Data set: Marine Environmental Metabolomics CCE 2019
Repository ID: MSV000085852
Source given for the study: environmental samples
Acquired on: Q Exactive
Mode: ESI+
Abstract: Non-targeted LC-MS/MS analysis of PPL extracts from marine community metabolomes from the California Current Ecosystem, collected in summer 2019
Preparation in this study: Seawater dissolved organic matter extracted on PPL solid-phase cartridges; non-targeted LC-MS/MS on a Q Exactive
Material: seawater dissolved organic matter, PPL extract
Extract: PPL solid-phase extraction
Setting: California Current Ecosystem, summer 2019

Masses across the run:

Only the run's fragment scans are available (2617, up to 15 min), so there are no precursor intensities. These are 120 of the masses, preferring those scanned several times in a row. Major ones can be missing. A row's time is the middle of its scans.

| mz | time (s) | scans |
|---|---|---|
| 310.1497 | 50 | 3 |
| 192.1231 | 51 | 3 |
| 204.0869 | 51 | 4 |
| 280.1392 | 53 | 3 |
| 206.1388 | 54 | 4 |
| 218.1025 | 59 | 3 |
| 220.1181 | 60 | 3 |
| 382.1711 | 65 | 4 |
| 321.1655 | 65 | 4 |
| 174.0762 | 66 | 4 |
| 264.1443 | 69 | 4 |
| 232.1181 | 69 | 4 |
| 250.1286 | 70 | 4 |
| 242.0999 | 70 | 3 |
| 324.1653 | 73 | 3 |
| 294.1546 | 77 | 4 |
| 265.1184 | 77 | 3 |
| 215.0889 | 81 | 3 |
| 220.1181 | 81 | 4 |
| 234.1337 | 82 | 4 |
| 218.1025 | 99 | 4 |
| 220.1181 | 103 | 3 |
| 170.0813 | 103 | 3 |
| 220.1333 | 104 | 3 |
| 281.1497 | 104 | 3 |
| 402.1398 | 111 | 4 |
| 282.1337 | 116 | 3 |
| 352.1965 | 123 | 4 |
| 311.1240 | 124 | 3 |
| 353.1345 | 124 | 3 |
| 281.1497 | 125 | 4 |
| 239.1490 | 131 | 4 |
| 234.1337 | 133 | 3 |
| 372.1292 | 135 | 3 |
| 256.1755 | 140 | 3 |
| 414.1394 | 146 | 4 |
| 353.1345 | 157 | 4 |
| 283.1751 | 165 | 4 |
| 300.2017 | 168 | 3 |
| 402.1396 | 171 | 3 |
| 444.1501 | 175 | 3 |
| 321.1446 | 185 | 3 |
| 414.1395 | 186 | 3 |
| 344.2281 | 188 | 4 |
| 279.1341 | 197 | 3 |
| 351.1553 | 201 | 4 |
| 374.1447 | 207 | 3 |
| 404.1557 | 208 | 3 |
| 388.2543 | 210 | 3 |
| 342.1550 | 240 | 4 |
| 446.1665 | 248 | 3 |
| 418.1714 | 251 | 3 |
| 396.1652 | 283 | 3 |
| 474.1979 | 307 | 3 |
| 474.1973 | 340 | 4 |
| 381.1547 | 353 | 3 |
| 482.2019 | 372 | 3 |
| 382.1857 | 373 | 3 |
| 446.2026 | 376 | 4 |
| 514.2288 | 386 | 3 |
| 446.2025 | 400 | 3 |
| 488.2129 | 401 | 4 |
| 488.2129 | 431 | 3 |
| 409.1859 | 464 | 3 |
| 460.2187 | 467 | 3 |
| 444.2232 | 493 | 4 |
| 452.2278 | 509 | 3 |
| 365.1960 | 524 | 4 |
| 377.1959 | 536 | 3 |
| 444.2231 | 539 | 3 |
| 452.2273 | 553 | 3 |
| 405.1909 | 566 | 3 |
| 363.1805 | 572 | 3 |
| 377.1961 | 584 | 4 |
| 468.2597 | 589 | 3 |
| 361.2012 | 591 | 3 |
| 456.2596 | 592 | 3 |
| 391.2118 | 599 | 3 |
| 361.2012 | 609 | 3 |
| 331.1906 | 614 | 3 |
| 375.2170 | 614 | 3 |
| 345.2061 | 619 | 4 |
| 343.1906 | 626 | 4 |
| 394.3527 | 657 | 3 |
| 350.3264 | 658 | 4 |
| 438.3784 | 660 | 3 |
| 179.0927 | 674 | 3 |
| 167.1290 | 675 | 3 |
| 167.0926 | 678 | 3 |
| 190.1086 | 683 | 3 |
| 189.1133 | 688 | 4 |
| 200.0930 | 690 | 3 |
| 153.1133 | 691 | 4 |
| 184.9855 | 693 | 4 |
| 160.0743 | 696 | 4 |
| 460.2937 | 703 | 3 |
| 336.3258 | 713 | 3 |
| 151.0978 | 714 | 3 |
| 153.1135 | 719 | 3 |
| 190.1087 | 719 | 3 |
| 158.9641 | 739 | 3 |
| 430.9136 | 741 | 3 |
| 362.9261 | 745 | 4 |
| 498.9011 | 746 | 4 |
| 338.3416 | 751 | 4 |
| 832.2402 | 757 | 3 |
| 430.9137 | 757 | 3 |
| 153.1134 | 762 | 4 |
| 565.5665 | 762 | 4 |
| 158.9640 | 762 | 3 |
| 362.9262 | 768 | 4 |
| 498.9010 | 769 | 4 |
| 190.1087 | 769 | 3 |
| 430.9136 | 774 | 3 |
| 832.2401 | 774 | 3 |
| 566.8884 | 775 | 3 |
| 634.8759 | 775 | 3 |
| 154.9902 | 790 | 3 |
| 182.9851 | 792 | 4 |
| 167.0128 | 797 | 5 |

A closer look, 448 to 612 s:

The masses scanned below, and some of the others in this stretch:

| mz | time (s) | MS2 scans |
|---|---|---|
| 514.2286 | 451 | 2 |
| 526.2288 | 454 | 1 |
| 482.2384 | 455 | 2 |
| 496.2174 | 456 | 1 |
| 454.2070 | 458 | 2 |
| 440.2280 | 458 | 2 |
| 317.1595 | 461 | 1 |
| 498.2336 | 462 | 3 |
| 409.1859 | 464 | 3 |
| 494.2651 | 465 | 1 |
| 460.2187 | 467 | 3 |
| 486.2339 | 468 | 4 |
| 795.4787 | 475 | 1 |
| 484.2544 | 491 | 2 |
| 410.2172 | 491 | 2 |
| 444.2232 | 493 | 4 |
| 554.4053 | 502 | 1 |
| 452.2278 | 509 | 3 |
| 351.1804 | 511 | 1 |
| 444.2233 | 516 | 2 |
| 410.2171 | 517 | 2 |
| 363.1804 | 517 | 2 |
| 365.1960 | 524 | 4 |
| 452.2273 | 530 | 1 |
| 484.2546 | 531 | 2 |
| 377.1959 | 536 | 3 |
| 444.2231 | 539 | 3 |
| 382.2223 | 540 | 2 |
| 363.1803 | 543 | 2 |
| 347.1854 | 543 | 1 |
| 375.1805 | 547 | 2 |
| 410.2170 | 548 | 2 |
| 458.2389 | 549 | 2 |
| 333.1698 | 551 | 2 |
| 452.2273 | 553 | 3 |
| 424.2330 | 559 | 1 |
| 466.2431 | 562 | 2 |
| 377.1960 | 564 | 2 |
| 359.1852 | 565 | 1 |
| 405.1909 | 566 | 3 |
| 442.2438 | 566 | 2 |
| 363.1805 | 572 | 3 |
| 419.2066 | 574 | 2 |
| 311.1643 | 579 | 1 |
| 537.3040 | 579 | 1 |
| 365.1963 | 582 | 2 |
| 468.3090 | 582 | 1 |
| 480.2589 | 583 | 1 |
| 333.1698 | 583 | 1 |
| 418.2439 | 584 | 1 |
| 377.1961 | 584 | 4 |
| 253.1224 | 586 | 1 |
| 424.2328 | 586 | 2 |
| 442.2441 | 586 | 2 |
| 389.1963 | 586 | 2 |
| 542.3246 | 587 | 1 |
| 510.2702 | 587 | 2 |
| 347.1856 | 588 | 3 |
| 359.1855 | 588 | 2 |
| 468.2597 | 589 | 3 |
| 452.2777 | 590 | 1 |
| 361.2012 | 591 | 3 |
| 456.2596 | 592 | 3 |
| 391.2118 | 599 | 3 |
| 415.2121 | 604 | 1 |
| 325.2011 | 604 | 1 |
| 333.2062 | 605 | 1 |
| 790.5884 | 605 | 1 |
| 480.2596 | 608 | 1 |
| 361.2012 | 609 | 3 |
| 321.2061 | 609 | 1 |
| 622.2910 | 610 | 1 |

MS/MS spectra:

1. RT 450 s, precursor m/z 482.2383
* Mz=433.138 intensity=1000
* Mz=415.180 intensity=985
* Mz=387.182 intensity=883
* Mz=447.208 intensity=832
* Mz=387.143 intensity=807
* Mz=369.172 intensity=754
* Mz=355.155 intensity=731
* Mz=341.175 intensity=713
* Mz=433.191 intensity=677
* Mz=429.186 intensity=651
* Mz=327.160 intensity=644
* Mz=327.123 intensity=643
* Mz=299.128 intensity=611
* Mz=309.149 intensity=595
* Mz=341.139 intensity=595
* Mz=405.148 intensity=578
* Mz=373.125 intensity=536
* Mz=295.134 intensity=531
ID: C24H36NO9+; most likely C24H32O9 as [M+NH4]+. No structure assigned. Some main peaks are unassigned, so the spectrum may be mixed.

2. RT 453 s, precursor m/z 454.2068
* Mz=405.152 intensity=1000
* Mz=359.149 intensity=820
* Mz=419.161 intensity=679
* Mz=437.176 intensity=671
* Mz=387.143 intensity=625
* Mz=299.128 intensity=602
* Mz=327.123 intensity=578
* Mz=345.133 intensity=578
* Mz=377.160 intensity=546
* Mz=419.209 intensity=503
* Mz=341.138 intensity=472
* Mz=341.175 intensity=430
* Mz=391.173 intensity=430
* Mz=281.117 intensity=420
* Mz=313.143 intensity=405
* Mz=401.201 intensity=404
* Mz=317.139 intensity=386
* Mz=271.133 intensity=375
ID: C22H32NO9+; most likely C22H28O9 as [M+NH4]+. No structure assigned. Confidence 0.99.
Peak formulas, by exact mass:
271.133: C17H19O3+
313.143: C19H21O4+
317.139: C18H21O5+
327.123: C19H19O5+
341.175: C21H25O4+
345.133: C19H21O6+
359.149: C20H23O6+
377.160: C20H25O7+ (C2H7NO2 lost)

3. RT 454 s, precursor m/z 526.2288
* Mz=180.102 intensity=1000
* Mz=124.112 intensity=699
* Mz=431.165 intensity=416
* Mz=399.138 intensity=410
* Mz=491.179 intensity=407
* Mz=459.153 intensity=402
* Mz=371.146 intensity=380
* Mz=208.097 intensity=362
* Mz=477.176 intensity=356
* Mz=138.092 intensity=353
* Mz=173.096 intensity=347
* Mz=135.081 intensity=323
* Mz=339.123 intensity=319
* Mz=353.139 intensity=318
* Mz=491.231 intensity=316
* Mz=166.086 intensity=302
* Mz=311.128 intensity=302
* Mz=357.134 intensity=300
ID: Low-mass fragments fit 135.081 C9H11O+, 124.112 C8H14N+.

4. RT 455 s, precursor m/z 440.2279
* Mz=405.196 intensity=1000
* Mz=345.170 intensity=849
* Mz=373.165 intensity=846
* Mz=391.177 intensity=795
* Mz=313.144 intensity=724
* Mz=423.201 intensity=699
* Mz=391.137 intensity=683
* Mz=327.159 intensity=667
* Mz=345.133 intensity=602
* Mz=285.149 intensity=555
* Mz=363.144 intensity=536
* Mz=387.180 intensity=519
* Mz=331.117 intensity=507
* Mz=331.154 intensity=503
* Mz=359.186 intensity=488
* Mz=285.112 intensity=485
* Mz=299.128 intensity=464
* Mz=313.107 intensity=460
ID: C22H34NO8+; most likely C22H30O8 as [M+NH4]+. No structure assigned.

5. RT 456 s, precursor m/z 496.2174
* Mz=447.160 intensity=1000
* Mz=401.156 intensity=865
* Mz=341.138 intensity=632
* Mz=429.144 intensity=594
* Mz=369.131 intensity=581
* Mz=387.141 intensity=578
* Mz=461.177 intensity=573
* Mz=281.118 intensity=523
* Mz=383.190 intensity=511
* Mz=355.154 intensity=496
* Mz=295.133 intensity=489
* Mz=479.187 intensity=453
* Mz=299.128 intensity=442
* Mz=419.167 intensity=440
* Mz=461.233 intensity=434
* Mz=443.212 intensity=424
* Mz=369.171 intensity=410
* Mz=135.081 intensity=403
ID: C24H34NO10+; most likely C24H30O10 as [M+NH4]+. No structure assigned.

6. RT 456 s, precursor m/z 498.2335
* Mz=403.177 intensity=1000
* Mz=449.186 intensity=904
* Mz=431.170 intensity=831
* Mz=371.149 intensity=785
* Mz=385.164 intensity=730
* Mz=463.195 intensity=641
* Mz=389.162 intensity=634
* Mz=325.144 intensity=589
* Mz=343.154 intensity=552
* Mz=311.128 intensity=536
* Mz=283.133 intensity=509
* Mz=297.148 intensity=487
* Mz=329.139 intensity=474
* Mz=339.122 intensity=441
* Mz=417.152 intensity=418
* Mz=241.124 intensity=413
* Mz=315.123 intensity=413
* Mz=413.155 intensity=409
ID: Tentative composition C24H36NO10+.

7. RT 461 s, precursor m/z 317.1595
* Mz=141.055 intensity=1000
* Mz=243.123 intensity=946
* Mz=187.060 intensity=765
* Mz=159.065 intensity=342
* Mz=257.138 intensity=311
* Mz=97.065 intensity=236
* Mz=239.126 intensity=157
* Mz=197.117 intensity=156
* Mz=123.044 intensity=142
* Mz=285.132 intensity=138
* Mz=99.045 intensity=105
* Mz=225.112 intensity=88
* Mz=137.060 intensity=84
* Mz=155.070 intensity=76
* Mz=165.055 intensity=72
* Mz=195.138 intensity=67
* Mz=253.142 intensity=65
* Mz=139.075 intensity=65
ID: C15H25O7+; most likely C15H24O7 as [M+H]+. No structure assigned. Confidence 0.90.
Peak formulas, by exact mass:
97.065: C6H9O+
99.045: C5H7O2+
123.044: C7H7O2+
137.060: C8H9O2+
139.075: C8H11O2+
141.055: C7H9O3+
155.070: C8H11O3+
159.065: C7H11O4+
165.055: C9H9O3+
187.060: C8H11O5+
195.138: C12H19O2+
197.117: C11H17O3+
225.112: C12H17O4+ (C3H8O3 lost)
243.123: C12H19O5+ (C3H6O2 lost)

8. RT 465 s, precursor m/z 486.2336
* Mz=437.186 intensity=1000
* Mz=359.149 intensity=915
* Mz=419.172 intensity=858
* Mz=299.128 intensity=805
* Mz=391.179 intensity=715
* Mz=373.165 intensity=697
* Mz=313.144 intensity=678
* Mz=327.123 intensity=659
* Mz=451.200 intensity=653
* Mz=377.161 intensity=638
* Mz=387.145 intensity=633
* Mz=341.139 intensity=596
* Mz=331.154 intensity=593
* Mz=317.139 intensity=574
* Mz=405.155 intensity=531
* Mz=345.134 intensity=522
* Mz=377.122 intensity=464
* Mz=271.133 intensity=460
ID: C23H36NO10+; most likely C23H32O10 as [M+NH4]+. No structure assigned.

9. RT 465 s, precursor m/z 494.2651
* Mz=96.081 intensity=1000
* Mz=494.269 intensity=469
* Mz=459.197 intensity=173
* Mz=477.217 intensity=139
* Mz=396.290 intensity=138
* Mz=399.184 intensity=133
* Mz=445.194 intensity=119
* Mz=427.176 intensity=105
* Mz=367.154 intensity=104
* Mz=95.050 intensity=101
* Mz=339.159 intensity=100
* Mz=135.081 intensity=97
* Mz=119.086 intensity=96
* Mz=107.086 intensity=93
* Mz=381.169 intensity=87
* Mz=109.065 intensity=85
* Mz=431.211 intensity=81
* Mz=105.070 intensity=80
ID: Neutral losses: H3PO4 to 396.290. Low-mass fragments fit 135.081 C9H11O+, 119.086 C9H11+, 109.065 C7H9O+, 107.086 C8H11+, 105.070 C8H9+, 96.081 C6H10N+, 95.050 C6H7O+. Tentative formulas, best first: C28H36N3O5+ 0.14.

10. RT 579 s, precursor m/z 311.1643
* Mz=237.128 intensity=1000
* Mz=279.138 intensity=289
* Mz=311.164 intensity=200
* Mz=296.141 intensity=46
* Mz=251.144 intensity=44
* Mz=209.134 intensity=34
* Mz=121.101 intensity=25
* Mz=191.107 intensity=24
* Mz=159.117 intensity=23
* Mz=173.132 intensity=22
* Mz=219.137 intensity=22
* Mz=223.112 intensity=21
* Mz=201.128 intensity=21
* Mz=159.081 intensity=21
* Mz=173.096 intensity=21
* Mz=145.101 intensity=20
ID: Composition C20H23O3+; not identified further. Confidence 1.00.
Peak formulas, by exact mass:
237.128: C17H17O+ (C3H6O2 lost)
251.144: C18H19O+ (C2H4O2 lost)
311.164: C20H23O3+ precursor

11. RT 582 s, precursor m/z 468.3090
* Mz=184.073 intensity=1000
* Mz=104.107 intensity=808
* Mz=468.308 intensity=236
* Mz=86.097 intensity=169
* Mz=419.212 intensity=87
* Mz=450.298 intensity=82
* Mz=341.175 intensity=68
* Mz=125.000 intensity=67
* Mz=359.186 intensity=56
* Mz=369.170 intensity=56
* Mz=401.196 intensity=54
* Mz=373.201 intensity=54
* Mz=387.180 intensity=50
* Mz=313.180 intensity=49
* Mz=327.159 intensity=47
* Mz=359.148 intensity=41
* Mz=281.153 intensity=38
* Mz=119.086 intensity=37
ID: Level 3: LPC 14:0 | C22H46NO7P | [M+H]+.
Peak formulas, by exact mass:
86.097: C5H12N+
104.107: C5H14NO+
125.000: C2H6O4P+
184.073: C5H15NO4P+
313.180: C13H30O6P+
327.159: C13H28O7P+
341.175: C14H30O7P+
450.298: C22H45NO6P+ (H2O lost)
468.308: C22H47NO7P+ precursor

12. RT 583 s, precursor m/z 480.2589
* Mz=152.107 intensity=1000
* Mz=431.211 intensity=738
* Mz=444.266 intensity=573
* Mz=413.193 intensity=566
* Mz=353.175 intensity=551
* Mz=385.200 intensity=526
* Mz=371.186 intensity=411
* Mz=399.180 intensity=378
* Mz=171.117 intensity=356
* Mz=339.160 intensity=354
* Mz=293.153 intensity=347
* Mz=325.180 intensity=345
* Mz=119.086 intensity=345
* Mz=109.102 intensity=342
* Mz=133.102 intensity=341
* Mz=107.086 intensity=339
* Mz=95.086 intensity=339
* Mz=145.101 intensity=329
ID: Composition C25H38NO8+; not identified further. Confidence 0.97.
Peak formulas, by exact mass:
95.086: C7H11+
107.086: C8H11+
109.102: C8H13+
119.086: C9H11+
133.102: C10H13+
145.101: C11H13+
152.107: C9H14NO+
171.117: C13H15+
353.175: C22H25O4+
371.186: C22H27O5+

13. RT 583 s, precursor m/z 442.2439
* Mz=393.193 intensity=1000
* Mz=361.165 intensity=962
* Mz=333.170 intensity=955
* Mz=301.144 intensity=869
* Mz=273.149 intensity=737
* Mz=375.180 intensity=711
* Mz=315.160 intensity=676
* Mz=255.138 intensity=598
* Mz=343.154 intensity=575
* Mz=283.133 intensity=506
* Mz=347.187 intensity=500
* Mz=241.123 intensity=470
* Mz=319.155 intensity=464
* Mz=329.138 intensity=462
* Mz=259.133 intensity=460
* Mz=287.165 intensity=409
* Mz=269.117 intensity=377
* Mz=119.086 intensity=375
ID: C22H36NO8+; most likely C22H32O8 as [M+NH4]+. No structure assigned. Confidence 0.98.
Peak formulas, by exact mass:
119.086: C9H11+
241.123: C16H17O2+
315.160: C19H23O4+
329.138: C19H21O5+
333.170: C19H25O5+
343.154: C20H23O5+
347.187: C20H27O5+
361.165: C20H25O6+
393.193: C21H29O7+

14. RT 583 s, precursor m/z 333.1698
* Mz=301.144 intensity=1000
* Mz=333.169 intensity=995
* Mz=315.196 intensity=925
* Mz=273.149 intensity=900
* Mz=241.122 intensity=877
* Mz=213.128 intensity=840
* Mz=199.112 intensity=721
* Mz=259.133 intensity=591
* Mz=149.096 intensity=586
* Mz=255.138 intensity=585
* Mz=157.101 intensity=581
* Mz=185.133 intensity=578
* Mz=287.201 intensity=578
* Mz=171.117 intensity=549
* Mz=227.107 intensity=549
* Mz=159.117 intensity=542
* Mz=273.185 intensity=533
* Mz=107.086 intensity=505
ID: Composition C19H25O5+; not identified further. Confidence 1.00.
Peak formulas, by exact mass:
107.086: C8H11+
149.096: C10H13O+
157.101: C12H13+
159.117: C12H15+
171.117: C13H15+
185.133: C14H17+
199.112: C14H15O+
213.128: C15H17O+
227.107: C15H15O2+
241.122: C16H17O2+ (C3H8O3 lost)
255.138: C17H19O2+ (C2H6O3 lost)
259.133: C16H19O3+ (C3H6O2 lost)
273.149: C17H21O3+ (C2H4O2 lost)
301.144: C18H21O4+ (CH4O lost)
333.169: C19H25O5+ precursor

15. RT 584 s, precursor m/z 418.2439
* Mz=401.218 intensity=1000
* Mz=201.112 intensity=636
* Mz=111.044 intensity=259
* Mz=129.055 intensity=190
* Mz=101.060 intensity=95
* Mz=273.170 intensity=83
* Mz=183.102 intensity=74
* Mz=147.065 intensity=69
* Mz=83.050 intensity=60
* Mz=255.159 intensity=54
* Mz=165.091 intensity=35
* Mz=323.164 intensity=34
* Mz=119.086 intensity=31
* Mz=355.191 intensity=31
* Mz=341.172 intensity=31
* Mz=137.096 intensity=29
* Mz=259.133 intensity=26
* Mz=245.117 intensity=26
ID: Composition C20H36NO8+; not identified further. Confidence 1.00.
Peak formulas, by exact mass:
83.050: C5H7O+
101.060: C5H9O2+
111.044: C6H7O2+
129.055: C6H9O3+
147.065: C6H11O4+
183.102: C10H15O3+
201.112: C10H17O4+
255.159: C14H23O4+
273.170: C14H25O5+
401.218: C20H33O8+ (NH3 lost)

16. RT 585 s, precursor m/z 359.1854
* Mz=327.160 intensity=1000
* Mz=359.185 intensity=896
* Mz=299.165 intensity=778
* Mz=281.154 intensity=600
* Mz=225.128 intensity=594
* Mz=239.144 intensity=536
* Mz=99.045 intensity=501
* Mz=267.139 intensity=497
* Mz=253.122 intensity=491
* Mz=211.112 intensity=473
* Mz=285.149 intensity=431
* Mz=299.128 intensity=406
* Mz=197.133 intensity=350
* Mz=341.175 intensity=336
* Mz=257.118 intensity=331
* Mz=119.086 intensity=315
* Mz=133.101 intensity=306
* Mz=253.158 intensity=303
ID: Composition C21H27O5+; not identified further. Confidence 1.00.
Peak formulas, by exact mass:
99.045: C5H7O2+
119.086: C9H11+
133.101: C10H13+
197.133: C15H17+
211.112: C15H15O+
225.128: C16H17O+
239.144: C17H19O+
253.122: C17H17O2+
257.118: C16H17O3+
267.139: C18H19O2+ (C3H8O3 lost)
281.154: C19H21O2+ (C2H6O3 lost)
285.149: C18H21O3+ (C3H6O2 lost)
299.128: C18H19O4+ (C3H8O lost)
299.165: C19H23O3+ (C2H4O2 lost)
327.160: C20H23O4+ (CH4O lost)
341.175: C21H25O4+ (H2O lost)
359.185: C21H27O5+ precursor

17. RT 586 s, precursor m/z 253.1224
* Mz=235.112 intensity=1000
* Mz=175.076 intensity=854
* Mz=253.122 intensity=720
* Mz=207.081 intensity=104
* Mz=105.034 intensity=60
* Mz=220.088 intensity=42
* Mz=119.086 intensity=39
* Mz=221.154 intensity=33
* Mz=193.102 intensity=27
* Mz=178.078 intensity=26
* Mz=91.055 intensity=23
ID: Composition C17H17O2+; not identified further. Confidence 1.00.
Peak formulas, by exact mass:
105.034: C7H5O+
175.076: C11H11O2+ (C6H6 lost)
207.081: C15H11O+ (C2H6O lost)
235.112: C17H15O+ (H2O lost)
253.122: C17H17O2+ precursor

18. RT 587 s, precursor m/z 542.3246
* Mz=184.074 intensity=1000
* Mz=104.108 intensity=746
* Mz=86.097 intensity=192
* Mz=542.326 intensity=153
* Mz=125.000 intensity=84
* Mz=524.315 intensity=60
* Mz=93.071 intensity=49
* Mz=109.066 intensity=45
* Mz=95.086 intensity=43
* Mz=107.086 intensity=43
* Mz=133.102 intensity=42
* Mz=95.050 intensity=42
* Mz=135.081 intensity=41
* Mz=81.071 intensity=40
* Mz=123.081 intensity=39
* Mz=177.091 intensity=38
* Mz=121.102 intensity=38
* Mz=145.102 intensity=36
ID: Level 3: LPC 20:5 | C28H48NO7P | [M+H]+.
Peak formulas, by exact mass:
81.071: C6H9+
86.097: C5H12N+
93.071: C7H9+
95.050: C6H7O+
95.086: C7H11+
104.108: C5H14NO+
107.086: C8H11+
109.066: C7H9O+
125.000: C2H6O4P+
133.102: C10H13+
135.081: C9H11O+
184.074: C5H15NO4P+
524.315: C28H47NO6P+ (H2O lost)
542.326: C28H49NO7P+ precursor

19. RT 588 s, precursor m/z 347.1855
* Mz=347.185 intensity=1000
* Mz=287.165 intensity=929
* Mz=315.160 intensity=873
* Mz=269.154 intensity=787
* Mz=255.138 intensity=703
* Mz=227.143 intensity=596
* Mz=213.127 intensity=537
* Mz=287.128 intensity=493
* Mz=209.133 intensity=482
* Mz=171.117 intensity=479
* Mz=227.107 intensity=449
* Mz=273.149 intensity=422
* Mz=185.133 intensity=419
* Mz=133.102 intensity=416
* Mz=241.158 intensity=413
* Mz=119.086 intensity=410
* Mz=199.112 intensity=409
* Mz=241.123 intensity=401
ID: Composition C20H27O5+; not identified further. Confidence 1.00.
Peak formulas, by exact mass:
119.086: C9H11+
133.102: C10H13+
171.117: C13H15+
185.133: C14H17+
199.112: C14H15O+
209.133: C16H17+
213.127: C15H17O+
227.107: C15H15O2+
241.123: C16H17O2+
255.138: C17H19O2+ (C3H8O3 lost)
269.154: C18H21O2+ (C2H6O3 lost)
273.149: C17H21O3+ (C3H6O2 lost)
287.128: C17H19O4+ (C3H8O lost)
287.165: C18H23O3+ (C2H4O2 lost)
315.160: C19H23O4+ (CH4O lost)
347.185: C20H27O5+ precursor

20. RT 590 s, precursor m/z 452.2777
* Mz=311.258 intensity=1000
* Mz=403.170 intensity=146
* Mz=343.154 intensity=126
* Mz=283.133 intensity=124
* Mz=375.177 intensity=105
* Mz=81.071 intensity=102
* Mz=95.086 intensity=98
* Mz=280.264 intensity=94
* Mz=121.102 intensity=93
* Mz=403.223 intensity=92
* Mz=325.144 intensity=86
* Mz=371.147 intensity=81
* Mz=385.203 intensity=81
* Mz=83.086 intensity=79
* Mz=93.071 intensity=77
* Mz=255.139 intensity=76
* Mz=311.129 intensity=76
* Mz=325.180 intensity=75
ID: lysophosphatidylethanolamine; LPE 16:1; C21H42NO7P; [M+H]+.
Peak formulas, by exact mass:
81.071: C6H9+
83.086: C6H11+
93.071: C7H9+
95.086: C7H11+
121.102: C9H13+
280.264: C18H34NO+
311.258: C19H35O3+

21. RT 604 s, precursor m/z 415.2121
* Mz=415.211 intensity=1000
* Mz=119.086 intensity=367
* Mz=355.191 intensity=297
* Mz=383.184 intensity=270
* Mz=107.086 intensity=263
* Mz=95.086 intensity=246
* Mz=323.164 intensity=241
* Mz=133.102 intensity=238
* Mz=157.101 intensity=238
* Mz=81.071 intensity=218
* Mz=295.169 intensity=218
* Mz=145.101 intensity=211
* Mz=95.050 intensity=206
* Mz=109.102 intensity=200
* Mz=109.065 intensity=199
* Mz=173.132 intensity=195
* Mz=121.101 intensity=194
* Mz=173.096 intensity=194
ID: Tentative composition C24H31O6+. Confidence 0.80.
Peak formulas, by exact mass:
81.071: C6H9+
95.050: C6H7O+
95.086: C7H11+
107.086: C8H11+
109.065: C7H9O+
109.102: C8H13+
119.086: C9H11+
121.101: C9H13+
133.102: C10H13+
145.101: C11H13+
157.101: C12H13+
173.096: C12H13O+
173.132: C13H17+
295.169: C20H23O2+
355.191: C22H27O4+ (C2H4O2 lost)
415.211: C24H31O6+ precursor

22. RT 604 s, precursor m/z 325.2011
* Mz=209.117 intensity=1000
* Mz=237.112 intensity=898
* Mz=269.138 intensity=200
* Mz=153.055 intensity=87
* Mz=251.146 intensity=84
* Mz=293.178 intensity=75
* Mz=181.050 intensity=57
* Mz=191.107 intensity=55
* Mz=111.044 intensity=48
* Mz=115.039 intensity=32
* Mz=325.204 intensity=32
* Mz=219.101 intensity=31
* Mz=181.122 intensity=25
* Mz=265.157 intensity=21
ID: C18H29O5+; most likely C18H28O5 as [M+H]+. No structure assigned. Confidence 0.83.
Peak formulas, by exact mass:
111.044: C6H7O2+
153.055: C8H9O3+
181.050: C9H9O4+
191.107: C12H15O2+
209.117: C12H17O3+
237.112: C13H17O4+ (C5H12O lost)
269.138: C14H21O5+ (C4H8 lost)
325.204: C18H29O5+ precursor

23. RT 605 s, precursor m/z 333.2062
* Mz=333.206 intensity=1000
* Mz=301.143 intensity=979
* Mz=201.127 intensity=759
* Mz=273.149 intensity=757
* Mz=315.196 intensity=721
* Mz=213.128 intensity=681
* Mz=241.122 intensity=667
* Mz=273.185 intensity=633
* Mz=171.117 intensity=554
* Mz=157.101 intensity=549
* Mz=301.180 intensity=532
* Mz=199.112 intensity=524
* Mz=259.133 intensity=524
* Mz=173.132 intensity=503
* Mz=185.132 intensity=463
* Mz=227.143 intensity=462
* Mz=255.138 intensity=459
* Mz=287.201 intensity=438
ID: Composition C20H29O4+; not identified further. Confidence 1.00.
Peak formulas, by exact mass:
157.101: C12H13+
171.117: C13H15+
173.132: C13H17+
199.112: C14H15O+
201.127: C14H17O+
213.128: C15H17O+
227.143: C16H19O+
255.138: C17H19O2+
273.149: C17H21O3+ (C3H8O lost)
287.201: C19H27O2+ (CH2O2 lost)
301.180: C19H25O3+ (CH4O lost)
315.196: C20H27O3+ (H2O lost)
333.206: C20H29O4+ precursor

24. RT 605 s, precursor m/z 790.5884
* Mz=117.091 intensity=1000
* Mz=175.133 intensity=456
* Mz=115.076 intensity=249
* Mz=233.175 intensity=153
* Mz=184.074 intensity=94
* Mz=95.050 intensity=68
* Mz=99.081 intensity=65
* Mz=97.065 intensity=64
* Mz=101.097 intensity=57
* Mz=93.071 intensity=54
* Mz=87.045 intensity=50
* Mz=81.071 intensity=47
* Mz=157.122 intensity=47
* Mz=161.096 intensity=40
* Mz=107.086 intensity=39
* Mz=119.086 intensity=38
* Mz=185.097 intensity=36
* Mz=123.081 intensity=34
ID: Likely CC(O)COC(C)COC(C)COC(C)COC(C)COC(C)COC(C)COC(C)COC(C)COC(C)COC(C)COC(C)COC(C)CO (C39H80O14, [M+NH4]+). Confidence 0.73. Likely class: Organooxygen compounds.
Peak formulas, by exact mass:
81.071: C6H9+
87.045: C4H7O2+
93.071: C7H9+
95.050: C6H7O+
97.065: C6H9O+
99.081: C6H11O+
101.097: C6H13O+
115.076: C6H11O2+
117.091: C6H13O2+
161.096: C11H13O+
175.133: C9H19O3+
233.175: C12H25O4+
Ranked candidates for C39H80O14 [M+NH4]+:
CC(O)COC(C)COC(C)COC(C)COC(C)COC(C)COC(C)COC(C)COC(C)COC(C)COC(C)COC(C)COC(C)CO (0.73)
something else (0.27)

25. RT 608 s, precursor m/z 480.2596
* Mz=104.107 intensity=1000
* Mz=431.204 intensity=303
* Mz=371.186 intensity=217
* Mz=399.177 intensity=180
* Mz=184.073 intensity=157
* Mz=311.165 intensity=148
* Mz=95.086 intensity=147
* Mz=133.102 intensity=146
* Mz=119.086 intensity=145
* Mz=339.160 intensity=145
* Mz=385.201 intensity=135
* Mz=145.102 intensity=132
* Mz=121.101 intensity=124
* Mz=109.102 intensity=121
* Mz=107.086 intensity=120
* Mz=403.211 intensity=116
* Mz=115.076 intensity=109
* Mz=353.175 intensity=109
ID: Low-mass fragments fit 145.102 C11H13+, 133.102 C10H13+, 121.101 C9H13+, 119.086 C9H11+, 115.076 C6H11O2+, 109.102 C8H13+, 107.086 C8H11+, 104.107 C5H14NO+, 95.086 C7H11+.

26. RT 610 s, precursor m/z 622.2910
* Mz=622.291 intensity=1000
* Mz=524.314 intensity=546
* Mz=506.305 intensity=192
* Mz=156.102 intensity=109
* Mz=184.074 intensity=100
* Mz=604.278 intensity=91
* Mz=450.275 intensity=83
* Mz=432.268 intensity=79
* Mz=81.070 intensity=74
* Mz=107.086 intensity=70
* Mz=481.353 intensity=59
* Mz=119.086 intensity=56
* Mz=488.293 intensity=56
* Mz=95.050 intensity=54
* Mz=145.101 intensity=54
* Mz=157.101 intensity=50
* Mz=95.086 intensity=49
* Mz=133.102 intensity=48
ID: Neutral losses: H3PO4 to 524.314. Low-mass fragments fit 157.101 C12H13+, 156.102 C8H14NO2+, 145.101 C11H13+, 133.102 C10H13+, 119.086 C9H11+, 107.086 C8H11+, 95.086 C7H11+, 95.050 C6H7O+, 81.070 C6H9+.

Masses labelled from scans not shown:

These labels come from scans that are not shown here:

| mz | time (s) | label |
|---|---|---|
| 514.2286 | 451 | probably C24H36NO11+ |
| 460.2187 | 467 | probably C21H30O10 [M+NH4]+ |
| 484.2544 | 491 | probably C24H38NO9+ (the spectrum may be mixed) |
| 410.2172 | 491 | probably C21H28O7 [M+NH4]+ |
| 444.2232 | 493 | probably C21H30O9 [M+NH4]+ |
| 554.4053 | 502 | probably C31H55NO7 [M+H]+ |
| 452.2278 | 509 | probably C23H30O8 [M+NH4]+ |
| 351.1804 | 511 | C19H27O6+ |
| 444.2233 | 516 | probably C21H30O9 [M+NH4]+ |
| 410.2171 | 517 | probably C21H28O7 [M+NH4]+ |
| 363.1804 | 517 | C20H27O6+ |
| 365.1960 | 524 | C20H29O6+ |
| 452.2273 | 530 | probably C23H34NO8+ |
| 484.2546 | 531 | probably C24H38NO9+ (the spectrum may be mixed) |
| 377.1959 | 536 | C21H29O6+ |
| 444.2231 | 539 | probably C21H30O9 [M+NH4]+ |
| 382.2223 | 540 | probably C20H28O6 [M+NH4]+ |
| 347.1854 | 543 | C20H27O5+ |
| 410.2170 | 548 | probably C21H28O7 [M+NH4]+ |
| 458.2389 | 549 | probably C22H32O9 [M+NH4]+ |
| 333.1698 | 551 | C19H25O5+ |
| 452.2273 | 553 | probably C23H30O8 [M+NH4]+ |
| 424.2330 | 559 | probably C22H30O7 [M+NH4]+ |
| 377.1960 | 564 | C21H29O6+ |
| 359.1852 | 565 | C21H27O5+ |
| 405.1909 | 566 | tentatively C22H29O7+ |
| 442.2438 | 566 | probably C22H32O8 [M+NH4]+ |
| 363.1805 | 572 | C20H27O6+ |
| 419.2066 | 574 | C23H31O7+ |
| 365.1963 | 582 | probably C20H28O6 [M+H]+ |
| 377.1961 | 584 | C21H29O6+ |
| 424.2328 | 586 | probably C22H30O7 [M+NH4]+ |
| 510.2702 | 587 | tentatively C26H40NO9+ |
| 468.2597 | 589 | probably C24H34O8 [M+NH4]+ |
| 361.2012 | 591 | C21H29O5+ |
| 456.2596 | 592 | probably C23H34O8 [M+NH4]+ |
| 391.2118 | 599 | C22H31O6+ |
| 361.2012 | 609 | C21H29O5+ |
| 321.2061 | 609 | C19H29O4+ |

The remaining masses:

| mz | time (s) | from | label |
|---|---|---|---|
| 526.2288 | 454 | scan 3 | unlabelled |
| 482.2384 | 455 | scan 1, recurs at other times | probably C24H32O9 [M+NH4]+ (the spectrum may be mixed) (perhaps background, or a peak's tail) |
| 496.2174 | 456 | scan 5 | probably C24H30O10 [M+NH4]+ |
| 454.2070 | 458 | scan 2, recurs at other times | probably C22H28O9 [M+NH4]+ (perhaps background, or a peak's tail) |
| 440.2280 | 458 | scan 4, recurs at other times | probably C22H30O8 [M+NH4]+ (perhaps background, or a peak's tail) |
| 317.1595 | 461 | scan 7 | probably C15H24O7 [M+H]+ |
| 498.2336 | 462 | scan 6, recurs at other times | tentatively C24H36NO10+ (perhaps background, or a peak's tail) |
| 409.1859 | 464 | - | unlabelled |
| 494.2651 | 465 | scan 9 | unlabelled |
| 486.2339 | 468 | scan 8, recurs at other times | probably C23H32O10 [M+NH4]+ (perhaps background, or a peak's tail) |
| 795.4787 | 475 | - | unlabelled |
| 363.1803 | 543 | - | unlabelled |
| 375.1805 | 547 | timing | probably [M+H-H2O]+ of the molecule that gives 410.2170 (C21H28O7) |
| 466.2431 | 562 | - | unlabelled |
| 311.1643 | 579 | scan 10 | C20H23O3+ |
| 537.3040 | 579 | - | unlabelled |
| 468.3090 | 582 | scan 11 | LPC 14:0, C22H46NO7P [M+H]+ |
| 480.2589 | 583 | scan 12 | C25H38NO8+ |
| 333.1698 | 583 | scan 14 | C19H25O5+ |
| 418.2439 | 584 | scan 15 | C20H36NO8+ |
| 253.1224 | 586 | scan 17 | C17H17O2+ |
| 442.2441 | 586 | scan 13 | probably C22H32O8 [M+NH4]+ |
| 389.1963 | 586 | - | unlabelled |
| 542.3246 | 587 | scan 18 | LPC 20:5, C28H48NO7P [M+H]+ |
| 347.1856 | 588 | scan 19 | C20H27O5+ |
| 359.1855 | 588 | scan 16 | C21H27O5+ |
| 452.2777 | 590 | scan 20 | LPE 16:1, C21H42NO7P [M+H]+ |
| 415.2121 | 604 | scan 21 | tentatively C24H31O6+ |
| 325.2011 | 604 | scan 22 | probably C18H28O5 [M+H]+ |
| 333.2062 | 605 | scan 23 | C20H29O4+ |
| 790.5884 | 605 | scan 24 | likely CC(O)COC(C)COC(C)COC(C)COC(C)COC(C)COC(C)COC(C)COC(C)COC(C)COC(C)COC(C)COC(C)CO, C39H80O14 [M+NH4]+, usually a lab contaminant |
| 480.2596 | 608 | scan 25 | unlabelled |
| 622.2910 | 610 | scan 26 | unlabelled |

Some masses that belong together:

- At 548 s, 2 masses probably come from one molecule, C21H28O7: 410.2170 [M+NH4]+ and 375.1805 [M+H-H2O]+.